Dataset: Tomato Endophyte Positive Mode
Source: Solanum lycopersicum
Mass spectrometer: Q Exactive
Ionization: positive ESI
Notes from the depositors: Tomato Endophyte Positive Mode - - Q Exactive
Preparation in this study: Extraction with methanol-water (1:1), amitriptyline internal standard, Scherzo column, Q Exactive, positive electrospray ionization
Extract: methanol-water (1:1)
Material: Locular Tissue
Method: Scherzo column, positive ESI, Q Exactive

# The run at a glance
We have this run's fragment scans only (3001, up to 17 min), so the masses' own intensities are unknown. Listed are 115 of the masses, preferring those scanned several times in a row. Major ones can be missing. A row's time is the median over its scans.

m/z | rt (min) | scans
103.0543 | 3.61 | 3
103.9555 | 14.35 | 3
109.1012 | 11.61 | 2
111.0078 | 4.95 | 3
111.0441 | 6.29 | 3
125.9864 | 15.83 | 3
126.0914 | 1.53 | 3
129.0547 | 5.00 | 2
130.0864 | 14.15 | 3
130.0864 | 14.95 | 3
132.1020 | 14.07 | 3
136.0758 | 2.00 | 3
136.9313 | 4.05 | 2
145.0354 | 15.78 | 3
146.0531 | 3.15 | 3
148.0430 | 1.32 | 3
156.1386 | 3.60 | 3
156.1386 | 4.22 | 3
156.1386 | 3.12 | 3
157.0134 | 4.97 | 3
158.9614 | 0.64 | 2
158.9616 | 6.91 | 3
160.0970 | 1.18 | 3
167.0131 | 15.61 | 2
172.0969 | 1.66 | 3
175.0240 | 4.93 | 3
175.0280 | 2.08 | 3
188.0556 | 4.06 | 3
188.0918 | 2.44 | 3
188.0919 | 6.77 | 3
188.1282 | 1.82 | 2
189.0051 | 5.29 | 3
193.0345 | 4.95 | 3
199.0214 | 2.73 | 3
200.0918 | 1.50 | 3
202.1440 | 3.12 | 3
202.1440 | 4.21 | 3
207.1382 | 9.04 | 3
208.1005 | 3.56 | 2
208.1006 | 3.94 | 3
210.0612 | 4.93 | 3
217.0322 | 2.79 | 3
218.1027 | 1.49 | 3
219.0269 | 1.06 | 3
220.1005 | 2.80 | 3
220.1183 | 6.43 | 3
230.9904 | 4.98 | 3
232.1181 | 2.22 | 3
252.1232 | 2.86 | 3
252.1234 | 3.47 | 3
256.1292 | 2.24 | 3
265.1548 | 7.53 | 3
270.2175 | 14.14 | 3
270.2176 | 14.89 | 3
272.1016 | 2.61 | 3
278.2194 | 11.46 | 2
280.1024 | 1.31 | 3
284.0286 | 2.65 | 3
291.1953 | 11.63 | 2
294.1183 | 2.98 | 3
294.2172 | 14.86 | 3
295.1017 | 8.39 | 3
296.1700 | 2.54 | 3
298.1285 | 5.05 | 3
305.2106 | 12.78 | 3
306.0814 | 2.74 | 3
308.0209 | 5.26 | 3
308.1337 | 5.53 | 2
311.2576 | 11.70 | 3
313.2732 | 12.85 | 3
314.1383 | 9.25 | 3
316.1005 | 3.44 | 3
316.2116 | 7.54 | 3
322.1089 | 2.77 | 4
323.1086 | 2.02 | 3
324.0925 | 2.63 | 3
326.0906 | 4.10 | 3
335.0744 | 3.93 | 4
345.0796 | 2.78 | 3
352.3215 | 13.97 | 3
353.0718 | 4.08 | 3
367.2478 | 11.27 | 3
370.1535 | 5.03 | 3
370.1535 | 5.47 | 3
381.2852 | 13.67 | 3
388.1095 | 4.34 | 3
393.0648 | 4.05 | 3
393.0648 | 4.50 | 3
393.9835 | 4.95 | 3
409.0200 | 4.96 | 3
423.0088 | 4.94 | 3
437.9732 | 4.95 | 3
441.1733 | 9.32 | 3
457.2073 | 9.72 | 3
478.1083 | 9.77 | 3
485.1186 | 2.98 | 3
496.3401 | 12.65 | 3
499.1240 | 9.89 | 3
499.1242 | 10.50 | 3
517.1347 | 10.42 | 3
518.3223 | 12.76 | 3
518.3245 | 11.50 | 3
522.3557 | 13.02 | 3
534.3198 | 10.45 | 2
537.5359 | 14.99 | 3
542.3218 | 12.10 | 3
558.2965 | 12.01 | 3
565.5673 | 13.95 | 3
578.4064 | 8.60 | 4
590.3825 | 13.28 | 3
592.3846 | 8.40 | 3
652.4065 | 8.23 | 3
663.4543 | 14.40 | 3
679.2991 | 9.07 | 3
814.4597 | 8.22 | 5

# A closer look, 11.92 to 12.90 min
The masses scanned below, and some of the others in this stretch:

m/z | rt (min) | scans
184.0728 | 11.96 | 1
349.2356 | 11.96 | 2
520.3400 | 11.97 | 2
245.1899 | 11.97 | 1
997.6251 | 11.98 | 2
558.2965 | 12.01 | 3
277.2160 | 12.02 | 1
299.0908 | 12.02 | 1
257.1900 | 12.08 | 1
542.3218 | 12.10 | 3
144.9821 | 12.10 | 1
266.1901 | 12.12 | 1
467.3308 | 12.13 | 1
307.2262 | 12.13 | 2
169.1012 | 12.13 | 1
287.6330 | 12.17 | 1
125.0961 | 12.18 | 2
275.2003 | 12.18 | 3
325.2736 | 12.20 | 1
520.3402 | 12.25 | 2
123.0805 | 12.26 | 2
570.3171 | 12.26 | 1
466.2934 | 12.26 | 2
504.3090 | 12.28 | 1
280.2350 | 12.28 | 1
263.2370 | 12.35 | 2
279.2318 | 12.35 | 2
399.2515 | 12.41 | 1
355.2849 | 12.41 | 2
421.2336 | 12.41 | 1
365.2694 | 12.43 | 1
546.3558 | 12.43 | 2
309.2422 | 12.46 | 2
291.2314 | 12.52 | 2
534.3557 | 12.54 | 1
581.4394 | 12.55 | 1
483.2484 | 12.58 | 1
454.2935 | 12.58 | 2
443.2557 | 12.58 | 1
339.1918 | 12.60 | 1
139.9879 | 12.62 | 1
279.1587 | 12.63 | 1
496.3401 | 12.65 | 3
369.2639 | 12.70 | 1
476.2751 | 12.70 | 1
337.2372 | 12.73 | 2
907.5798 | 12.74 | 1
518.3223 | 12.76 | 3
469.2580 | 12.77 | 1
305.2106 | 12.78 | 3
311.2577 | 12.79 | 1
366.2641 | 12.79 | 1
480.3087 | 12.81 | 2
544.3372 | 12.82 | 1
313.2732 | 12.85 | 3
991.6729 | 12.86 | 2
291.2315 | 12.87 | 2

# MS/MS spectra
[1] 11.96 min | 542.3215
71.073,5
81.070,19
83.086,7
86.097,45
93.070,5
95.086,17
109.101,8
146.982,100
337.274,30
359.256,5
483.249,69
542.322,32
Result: Likely formula C26H50NO7P ([M+Na]+, ion C26H50NNaO7P+). Class: Glycerophospholipids.
Peak assignments: 81.070 C6H9+; 83.086 C6H11+; 86.097 C5H12N+; 93.070 C7H9+; 95.086 C7H11+; 109.101 C8H13+; 146.982 C2H5NaO4P+; 337.274 C21H37O3+; 359.256 C21H36NaO3+; 483.249 C23H41NaO7P+; 542.322 C26H50NNaO7P+ precursor

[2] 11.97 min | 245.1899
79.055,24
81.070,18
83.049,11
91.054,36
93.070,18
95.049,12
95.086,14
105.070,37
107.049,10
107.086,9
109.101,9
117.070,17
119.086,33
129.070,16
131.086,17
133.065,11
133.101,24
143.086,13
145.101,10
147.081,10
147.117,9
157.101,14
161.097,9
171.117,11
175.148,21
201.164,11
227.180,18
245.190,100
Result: Composition C17H25O+; not identified further.
Peak assignments: 79.055 C6H7+; 81.070 C6H9+; 83.049 C5H7O+; 91.054 C7H7+; 93.070 C7H9+; 95.049 C6H7O+; 95.086 C7H11+; 105.070 C8H9+; 107.049 C7H7O+; 107.086 C8H11+; 109.101 C8H13+; 117.070 C9H9+; 119.086 C9H11+; 129.070 C10H9+; 131.086 C10H11+; 133.065 C9H9O+; 133.101 C10H13+; 143.086 C11H11+; 145.101 C11H13+; 147.081 C10H11O+; 147.117 C11H15+; 157.101 C12H13+; 161.097 C11H13O+; 171.117 C13H15+; 175.148 C13H19+; 201.164 C15H21+; 227.180 C17H23+; 245.190 C17H25O+ precursor

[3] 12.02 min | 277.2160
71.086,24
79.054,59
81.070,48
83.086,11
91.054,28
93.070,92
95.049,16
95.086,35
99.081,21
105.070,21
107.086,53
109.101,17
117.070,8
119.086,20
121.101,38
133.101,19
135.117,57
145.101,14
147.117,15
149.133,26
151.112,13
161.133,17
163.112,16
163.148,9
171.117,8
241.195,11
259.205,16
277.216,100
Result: Composition C18H29O2+; not identified further.
Peak assignments: 71.086 C5H11+; 79.054 C6H7+; 81.070 C6H9+; 83.086 C6H11+; 91.054 C7H7+; 93.070 C7H9+; 95.049 C6H7O+; 95.086 C7H11+; 99.081 C6H11O+; 105.070 C8H9+; 107.086 C8H11+; 109.101 C8H13+; 117.070 C9H9+; 119.086 C9H11+; 121.101 C9H13+; 133.101 C10H13+; 135.117 C10H15+; 145.101 C11H13+; 147.117 C11H15+; 149.133 C11H17+; 151.112 C10H15O+; 161.133 C12H17+; 163.112 C11H15O+; 163.148 C12H19+; 241.195 C18H25+; 259.205 C18H27O+; 277.216 C18H29O2+ precursor

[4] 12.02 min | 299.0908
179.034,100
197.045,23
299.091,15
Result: Ion formula probably C17H15O5+.
Peak assignments: 179.034 C9H7O4+; 197.045 C9H9O5+; 299.091 C17H15O5+ precursor

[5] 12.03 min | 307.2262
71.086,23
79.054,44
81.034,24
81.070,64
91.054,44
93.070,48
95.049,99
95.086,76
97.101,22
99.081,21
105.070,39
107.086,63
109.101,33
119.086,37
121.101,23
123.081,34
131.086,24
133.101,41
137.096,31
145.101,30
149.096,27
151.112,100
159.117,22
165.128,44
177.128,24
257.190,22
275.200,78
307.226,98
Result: Composition C19H31O3+; not identified further.
Peak assignments: 71.086 C5H11+; 79.054 C6H7+; 81.034 C5H5O+; 81.070 C6H9+; 91.054 C7H7+; 93.070 C7H9+; 95.049 C6H7O+; 95.086 C7H11+; 97.101 C7H13+; 99.081 C6H11O+; 105.070 C8H9+; 107.086 C8H11+; 109.101 C8H13+; 119.086 C9H11+; 121.101 C9H13+; 123.081 C8H11O+; 131.086 C10H11+; 133.101 C10H13+; 137.096 C9H13O+; 145.101 C11H13+; 149.096 C10H13O+; 151.112 C10H15O+; 159.117 C12H15+; 165.128 C11H17O+; 177.128 C12H17O+; 257.190 C18H25O+; 275.200 C18H27O2+; 307.226 C19H31O3+ precursor

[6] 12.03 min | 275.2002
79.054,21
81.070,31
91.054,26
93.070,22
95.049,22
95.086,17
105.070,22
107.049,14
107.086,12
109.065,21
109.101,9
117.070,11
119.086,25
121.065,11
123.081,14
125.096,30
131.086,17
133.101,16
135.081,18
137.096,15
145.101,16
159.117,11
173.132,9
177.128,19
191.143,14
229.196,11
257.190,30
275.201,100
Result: Composition C18H27O2+; not identified further. Class: Fatty Acyls.
Peak assignments: 79.054 C6H7+; 81.070 C6H9+; 91.054 C7H7+; 93.070 C7H9+; 95.049 C6H7O+; 95.086 C7H11+; 105.070 C8H9+; 107.049 C7H7O+; 107.086 C8H11+; 109.065 C7H9O+; 109.101 C8H13+; 117.070 C9H9+; 119.086 C9H11+; 121.065 C8H9O+; 123.081 C8H11O+; 125.096 C8H13O+; 131.086 C10H11+; 133.101 C10H13+; 135.081 C9H11O+; 137.096 C9H13O+; 145.101 C11H13+; 159.117 C12H15+; 173.132 C13H17+; 177.128 C12H17O+; 191.143 C13H19O+; 229.196 C17H25+; 257.190 C18H25O+; 275.201 C18H27O2+ precursor

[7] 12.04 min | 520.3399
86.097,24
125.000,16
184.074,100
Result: lysophosphatidylcholine; LPC 18:2; C26H50NO7P; [M+H]+.
Peak assignments: 86.097 C5H12N+; 125.000 C2H6O4P+; 184.074 C5H15NO4P+

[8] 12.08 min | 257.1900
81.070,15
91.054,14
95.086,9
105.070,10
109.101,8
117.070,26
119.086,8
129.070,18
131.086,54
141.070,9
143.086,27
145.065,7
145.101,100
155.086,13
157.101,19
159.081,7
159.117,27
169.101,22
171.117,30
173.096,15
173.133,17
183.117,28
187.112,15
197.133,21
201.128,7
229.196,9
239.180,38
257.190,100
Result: Composition C18H25O+; not identified further.
Peak assignments: 81.070 C6H9+; 91.054 C7H7+; 95.086 C7H11+; 105.070 C8H9+; 109.101 C8H13+; 117.070 C9H9+; 119.086 C9H11+; 129.070 C10H9+; 131.086 C10H11+; 141.070 C11H9+; 143.086 C11H11+; 145.065 C10H9O+; 145.101 C11H13+; 155.086 C12H11+; 157.101 C12H13+; 159.081 C11H11O+; 159.117 C12H15+; 169.101 C13H13+; 171.117 C13H15+; 173.096 C12H13O+; 173.133 C13H17+; 183.117 C14H15+; 187.112 C13H15O+; 197.133 C15H17+; 201.128 C14H17O+; 229.196 C17H25+; 239.180 C18H23+; 257.190 C18H25O+ precursor

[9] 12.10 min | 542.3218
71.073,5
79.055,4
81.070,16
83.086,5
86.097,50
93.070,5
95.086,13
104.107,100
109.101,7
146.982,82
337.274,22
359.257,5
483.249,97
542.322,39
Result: Likely formula C26H50NO7P ([M+Na]+, ion C26H50NNaO7P+). Class: Glycerophospholipids.
Peak assignments: 79.055 C6H7+; 81.070 C6H9+; 83.086 C6H11+; 86.097 C5H12N+; 93.070 C7H9+; 95.086 C7H11+; 104.107 C5H14NO+; 109.101 C8H13+; 146.982 C2H5NaO4P+; 337.274 C21H37O3+; 483.249 C23H41NaO7P+; 542.322 C26H50NNaO7P+ precursor

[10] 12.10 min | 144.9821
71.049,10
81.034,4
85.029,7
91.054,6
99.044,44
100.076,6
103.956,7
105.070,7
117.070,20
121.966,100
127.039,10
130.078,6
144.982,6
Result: Likely inorganic or metal-containing ion. A better scan would help confirm this.

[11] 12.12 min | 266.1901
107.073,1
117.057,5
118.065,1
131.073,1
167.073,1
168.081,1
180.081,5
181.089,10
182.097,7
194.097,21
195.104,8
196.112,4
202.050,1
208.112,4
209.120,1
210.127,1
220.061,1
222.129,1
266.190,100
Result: Composition C19H24N+; not identified further.
Peak assignments: 117.057 C8H7N+•; 118.065 C8H8N+; 168.081 C12H10N+; 180.081 C13H10N+; 181.089 C13H11N+•; 182.097 C13H12N+; 194.097 C14H12N+; 195.104 C14H13N+•; 196.112 C14H14N+; 208.112 C15H14N+; 210.127 C15H16N+; 222.129 C16H16N+; 266.190 C19H24N+ precursor

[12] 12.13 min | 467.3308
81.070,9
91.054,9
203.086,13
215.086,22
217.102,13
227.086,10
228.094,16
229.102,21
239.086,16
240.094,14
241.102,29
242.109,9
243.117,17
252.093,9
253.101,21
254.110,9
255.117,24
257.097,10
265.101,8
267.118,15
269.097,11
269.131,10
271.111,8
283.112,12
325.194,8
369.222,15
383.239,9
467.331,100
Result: Ion formula probably C34H43O+.
Peak assignments: 81.070 C6H9+; 91.054 C7H7+; 203.086 C16H11+; 215.086 C17H11+; 217.102 C17H13+; 227.086 C18H11+; 228.094 C18H12+•; 229.102 C18H13+; 239.086 C19H11+; 240.094 C19H12+•; 241.102 C19H13+; 242.109 C19H14+•; 243.117 C19H15+; 252.093 C20H12+•; 253.101 C20H13+; 254.110 C20H14+•; 255.117 C20H15+; 257.097 C19H13O+; 267.118 C21H15+; 269.097 C20H13O+; 271.111 C20H15O+; 283.112 C21H15O+; 325.194 C25H25+; 369.222 C27H29O+; 383.239 C28H31O+; 467.331 C34H43O+ precursor

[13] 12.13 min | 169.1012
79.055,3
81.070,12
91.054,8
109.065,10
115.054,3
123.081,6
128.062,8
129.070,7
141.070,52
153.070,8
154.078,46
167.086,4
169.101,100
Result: Composition C13H13+; not identified further.
Peak assignments: 79.055 C6H7+; 81.070 C6H9+; 91.054 C7H7+; 115.054 C9H7+; 128.062 C10H8+•; 129.070 C10H9+; 141.070 C11H9+; 153.070 C12H9+; 154.078 C12H10+•; 169.101 C13H13+ precursor

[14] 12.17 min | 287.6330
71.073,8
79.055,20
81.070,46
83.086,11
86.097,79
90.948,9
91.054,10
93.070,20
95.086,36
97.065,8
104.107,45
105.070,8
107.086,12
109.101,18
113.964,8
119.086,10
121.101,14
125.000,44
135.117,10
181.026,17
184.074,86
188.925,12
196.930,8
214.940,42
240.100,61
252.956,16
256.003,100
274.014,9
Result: Small ions: 86.097 C5H12N+, 83.086 C6H11+, 81.070 C6H9+, 79.055 C6H7+. No confident formula. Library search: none.

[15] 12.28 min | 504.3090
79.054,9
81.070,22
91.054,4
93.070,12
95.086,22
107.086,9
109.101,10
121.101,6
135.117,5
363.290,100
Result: Lipid: LPE 20:3 (C25H46NO7P, [M+H]+). Double-bond position and branching are not determined.
Peak assignments: 79.054 C6H7+; 81.070 C6H9+; 91.054 C7H7+; 93.070 C7H9+; 95.086 C7H11+; 107.086 C8H11+; 109.101 C8H13+; 121.101 C9H13+; 135.117 C10H15+; 363.290 C23H39O3+

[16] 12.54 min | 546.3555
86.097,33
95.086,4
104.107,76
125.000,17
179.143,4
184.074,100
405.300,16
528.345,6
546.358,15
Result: Lipid: LPC 20:3 (C28H52NO7P, [M+H]+).
Peak assignments: 86.097 C5H12N+; 95.086 C7H11+; 104.107 C5H14NO+; 125.000 C2H6O4P+; 179.143 C12H19O+; 184.074 C5H15NO4P+; 405.300 C25H41O4+; 528.345 C28H51NO6P+; 546.358 C28H53NO7P+ precursor

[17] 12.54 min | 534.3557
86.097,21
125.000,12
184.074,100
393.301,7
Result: Lipid: LPC 19:2 (C27H52NO7P, [M+H]+).
Peak assignments: 86.097 C5H12N+; 125.000 C2H6O4P+; 184.074 C5H15NO4P+; 393.301 C24H41O4+

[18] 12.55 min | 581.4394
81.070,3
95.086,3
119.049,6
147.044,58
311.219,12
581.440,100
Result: Small ions: 95.086 C7H11+. Tentative formulas, best first: C32H62NaO7+, score 0.28. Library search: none.

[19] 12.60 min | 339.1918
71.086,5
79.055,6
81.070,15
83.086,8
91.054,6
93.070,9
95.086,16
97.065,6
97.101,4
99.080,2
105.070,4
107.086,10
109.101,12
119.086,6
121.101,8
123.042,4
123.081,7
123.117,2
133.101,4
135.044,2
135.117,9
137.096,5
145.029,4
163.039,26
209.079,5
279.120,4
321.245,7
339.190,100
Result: Small ions: 137.096 C9H13O+, 135.117 C10H15+, 133.101 C10H13+, 123.117 C9H15+, 123.081 C8H11O+, 121.101 C9H13+, 119.086 C9H11+, 109.101 C8H13+, 107.086 C8H11+, 105.070 C8H9+, 99.080 C6H11O+, 97.101 C7H13+, 97.065 C6H9O+, 95.086 C7H11+, 93.070 C7H9+, 91.054 C7H7+, 83.086 C6H11+, 81.070 C6H9+, 79.055 C6H7+, 71.086 C5H11+. Often a marker: 91.054 (benzyl or tropylium); isomers are possible. Tentative formulas, best first: C17H27N2O5+, score 0.47. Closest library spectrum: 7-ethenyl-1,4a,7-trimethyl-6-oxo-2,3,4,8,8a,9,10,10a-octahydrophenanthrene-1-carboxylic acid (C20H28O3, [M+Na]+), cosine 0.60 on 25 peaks; too weak to name it.

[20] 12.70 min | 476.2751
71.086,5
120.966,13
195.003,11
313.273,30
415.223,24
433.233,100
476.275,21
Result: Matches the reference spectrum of LPE 16:0: C21H44NO7P, ion [M+Na]+. Compound class: lysophosphatidylethanolamine.
Peak assignments: 71.086 C5H11+; 195.003 C3H9NaO6P+; 313.273 C19H37O3+; 415.223 C19H37NaO6P+; 433.233 C19H39NaO7P+; 476.275 C21H44NNaO7P+ precursor

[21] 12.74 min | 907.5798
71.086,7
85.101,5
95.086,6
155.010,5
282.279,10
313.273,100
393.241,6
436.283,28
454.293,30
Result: Appears at about the same time as scan 20, and the two masses fit one molecule, C21H44NO7P, as [M+Na]+ there and [2M+H]+ here. So this ion is probably C42H89N2O14P2+.
Peak assignments: 71.086 C5H11+; 85.101 C6H13+; 95.086 C7H11+; 155.010 C3H8O5P+; 282.279 C18H36NO+; 313.273 C19H37O3+; 393.241 C19H38O6P+; 436.283 C21H43NO6P+; 454.293 C21H45NO7P+

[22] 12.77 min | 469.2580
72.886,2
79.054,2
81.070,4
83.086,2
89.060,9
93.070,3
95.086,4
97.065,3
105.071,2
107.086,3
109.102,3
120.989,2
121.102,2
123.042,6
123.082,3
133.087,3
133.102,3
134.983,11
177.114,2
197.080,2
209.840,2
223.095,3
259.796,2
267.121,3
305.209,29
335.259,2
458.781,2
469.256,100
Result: Ion formula probably C26H38NaO6+. This ion alone may not settle the call.
Peak assignments: 79.054 C6H7+; 81.070 C6H9+; 83.086 C6H11+; 93.070 C7H9+; 95.086 C7H11+; 97.065 C6H9O+; 105.071 C8H9+; 107.086 C8H11+; 109.102 C8H13+; 121.102 C9H13+; 123.042 C5H8NaO2+; 123.082 C8H11O+; 133.102 C10H13+; 197.080 C10H13O4+; 223.095 C10H16NaO4+; 267.121 C12H20NaO5+; 305.209 C17H30NaO3+; 335.259 C21H35O3+; 469.256 C26H38NaO6+ precursor

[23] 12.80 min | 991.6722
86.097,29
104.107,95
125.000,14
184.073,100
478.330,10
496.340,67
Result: Composition C48H101N2O14P2+; not identified further. Class: Glycerophospholipids.
Peak assignments: 86.097 C5H12N+; 104.107 C5H14NO+; 125.000 C2H6O4P+; 184.073 C5H15NO4P+; 478.330 C24H49NO6P+; 496.340 C24H51NO7P+

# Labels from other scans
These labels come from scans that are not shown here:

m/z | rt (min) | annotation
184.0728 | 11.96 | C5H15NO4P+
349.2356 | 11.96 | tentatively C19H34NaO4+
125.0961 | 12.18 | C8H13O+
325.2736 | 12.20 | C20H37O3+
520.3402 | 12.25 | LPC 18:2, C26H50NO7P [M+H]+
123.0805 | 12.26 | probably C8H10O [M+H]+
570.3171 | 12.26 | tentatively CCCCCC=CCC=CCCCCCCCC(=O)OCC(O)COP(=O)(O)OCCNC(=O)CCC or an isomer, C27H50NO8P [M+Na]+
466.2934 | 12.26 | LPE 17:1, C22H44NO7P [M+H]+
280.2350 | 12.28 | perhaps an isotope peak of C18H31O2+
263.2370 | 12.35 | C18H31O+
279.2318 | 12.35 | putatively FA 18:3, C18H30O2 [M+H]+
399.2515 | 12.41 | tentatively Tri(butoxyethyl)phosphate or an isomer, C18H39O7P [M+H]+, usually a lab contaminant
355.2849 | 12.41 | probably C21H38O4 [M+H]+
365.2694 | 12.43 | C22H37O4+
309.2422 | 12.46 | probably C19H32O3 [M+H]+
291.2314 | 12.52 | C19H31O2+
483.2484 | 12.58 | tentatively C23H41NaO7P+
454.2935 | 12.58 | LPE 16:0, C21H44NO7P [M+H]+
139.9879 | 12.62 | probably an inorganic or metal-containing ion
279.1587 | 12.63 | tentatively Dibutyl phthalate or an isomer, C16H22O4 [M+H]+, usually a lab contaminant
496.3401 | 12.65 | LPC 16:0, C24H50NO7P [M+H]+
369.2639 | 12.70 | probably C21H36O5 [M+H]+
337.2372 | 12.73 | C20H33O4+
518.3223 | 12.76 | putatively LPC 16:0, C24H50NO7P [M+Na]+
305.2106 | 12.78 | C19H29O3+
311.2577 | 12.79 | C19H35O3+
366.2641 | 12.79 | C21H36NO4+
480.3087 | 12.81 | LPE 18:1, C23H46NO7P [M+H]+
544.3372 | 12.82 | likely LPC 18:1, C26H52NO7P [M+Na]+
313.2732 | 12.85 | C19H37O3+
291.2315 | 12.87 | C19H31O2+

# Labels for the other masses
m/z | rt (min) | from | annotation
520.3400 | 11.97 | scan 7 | LPC 18:2, C26H50NO7P [M+H]+
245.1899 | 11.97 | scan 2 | C17H25O+
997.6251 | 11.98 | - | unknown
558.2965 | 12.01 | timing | probably [M+K]+ of the molecule that gives 520.3400 (LPC 18:2)
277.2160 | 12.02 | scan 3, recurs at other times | C18H29O2+ (perhaps background, or a peak's tail)
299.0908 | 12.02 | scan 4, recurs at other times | tentatively C17H15O5+ (perhaps background, or a peak's tail)
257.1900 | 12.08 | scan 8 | C18H25O+
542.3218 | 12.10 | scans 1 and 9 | probably C26H50NO7P [M+Na]+
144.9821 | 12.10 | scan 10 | probably an inorganic or metal-containing ion
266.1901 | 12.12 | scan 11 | C19H24N+
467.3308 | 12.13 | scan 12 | tentatively C34H43O+
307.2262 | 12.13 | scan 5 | C19H31O3+
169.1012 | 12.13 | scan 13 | C13H13+
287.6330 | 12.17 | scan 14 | unknown
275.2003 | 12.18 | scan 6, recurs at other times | C18H27O2+ (perhaps background, or a peak's tail)
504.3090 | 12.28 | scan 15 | LPE 20:3, C25H46NO7P [M+H]+
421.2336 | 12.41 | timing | probably [M+Na]+ of the molecule that gives 399.2515 (tentatively Tri(butoxyethyl)phosphate or an isomer), usually a lab contaminant
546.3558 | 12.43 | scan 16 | LPC 20:3, C28H52NO7P [M+H]+
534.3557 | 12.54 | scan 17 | LPC 19:2, C27H52NO7P [M+H]+
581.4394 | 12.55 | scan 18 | unknown
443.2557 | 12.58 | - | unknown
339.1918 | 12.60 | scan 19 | unknown
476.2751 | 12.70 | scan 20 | putatively LPE 16:0, C21H44NO7P [M+Na]+
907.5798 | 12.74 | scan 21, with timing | probably [2M+H]+ of the molecule that gives 476.2751 (putatively LPE 16:0)
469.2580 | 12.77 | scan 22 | tentatively C26H38NaO6+
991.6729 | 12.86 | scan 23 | C48H101N2O14P2+

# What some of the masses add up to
- At 11.97 min, 2 masses probably come from one molecule, LPC 18:2 (C26H50NO7P): 520.3400 [M+H]+ and 558.2965 [M+K]+.
- At 12.41 min, 2 masses probably come from one molecule, tentatively Tri(butoxyethyl)phosphate or an isomer (C18H39O7P), usually a lab contaminant: 399.2515 [M+H]+ and 421.2336 [M+Na]+.
- At 12.70 min, 2 masses probably come from one molecule, putatively LPE 16:0 (C21H44NO7P): 476.2751 [M+Na]+ and 907.5798 [2M+H]+.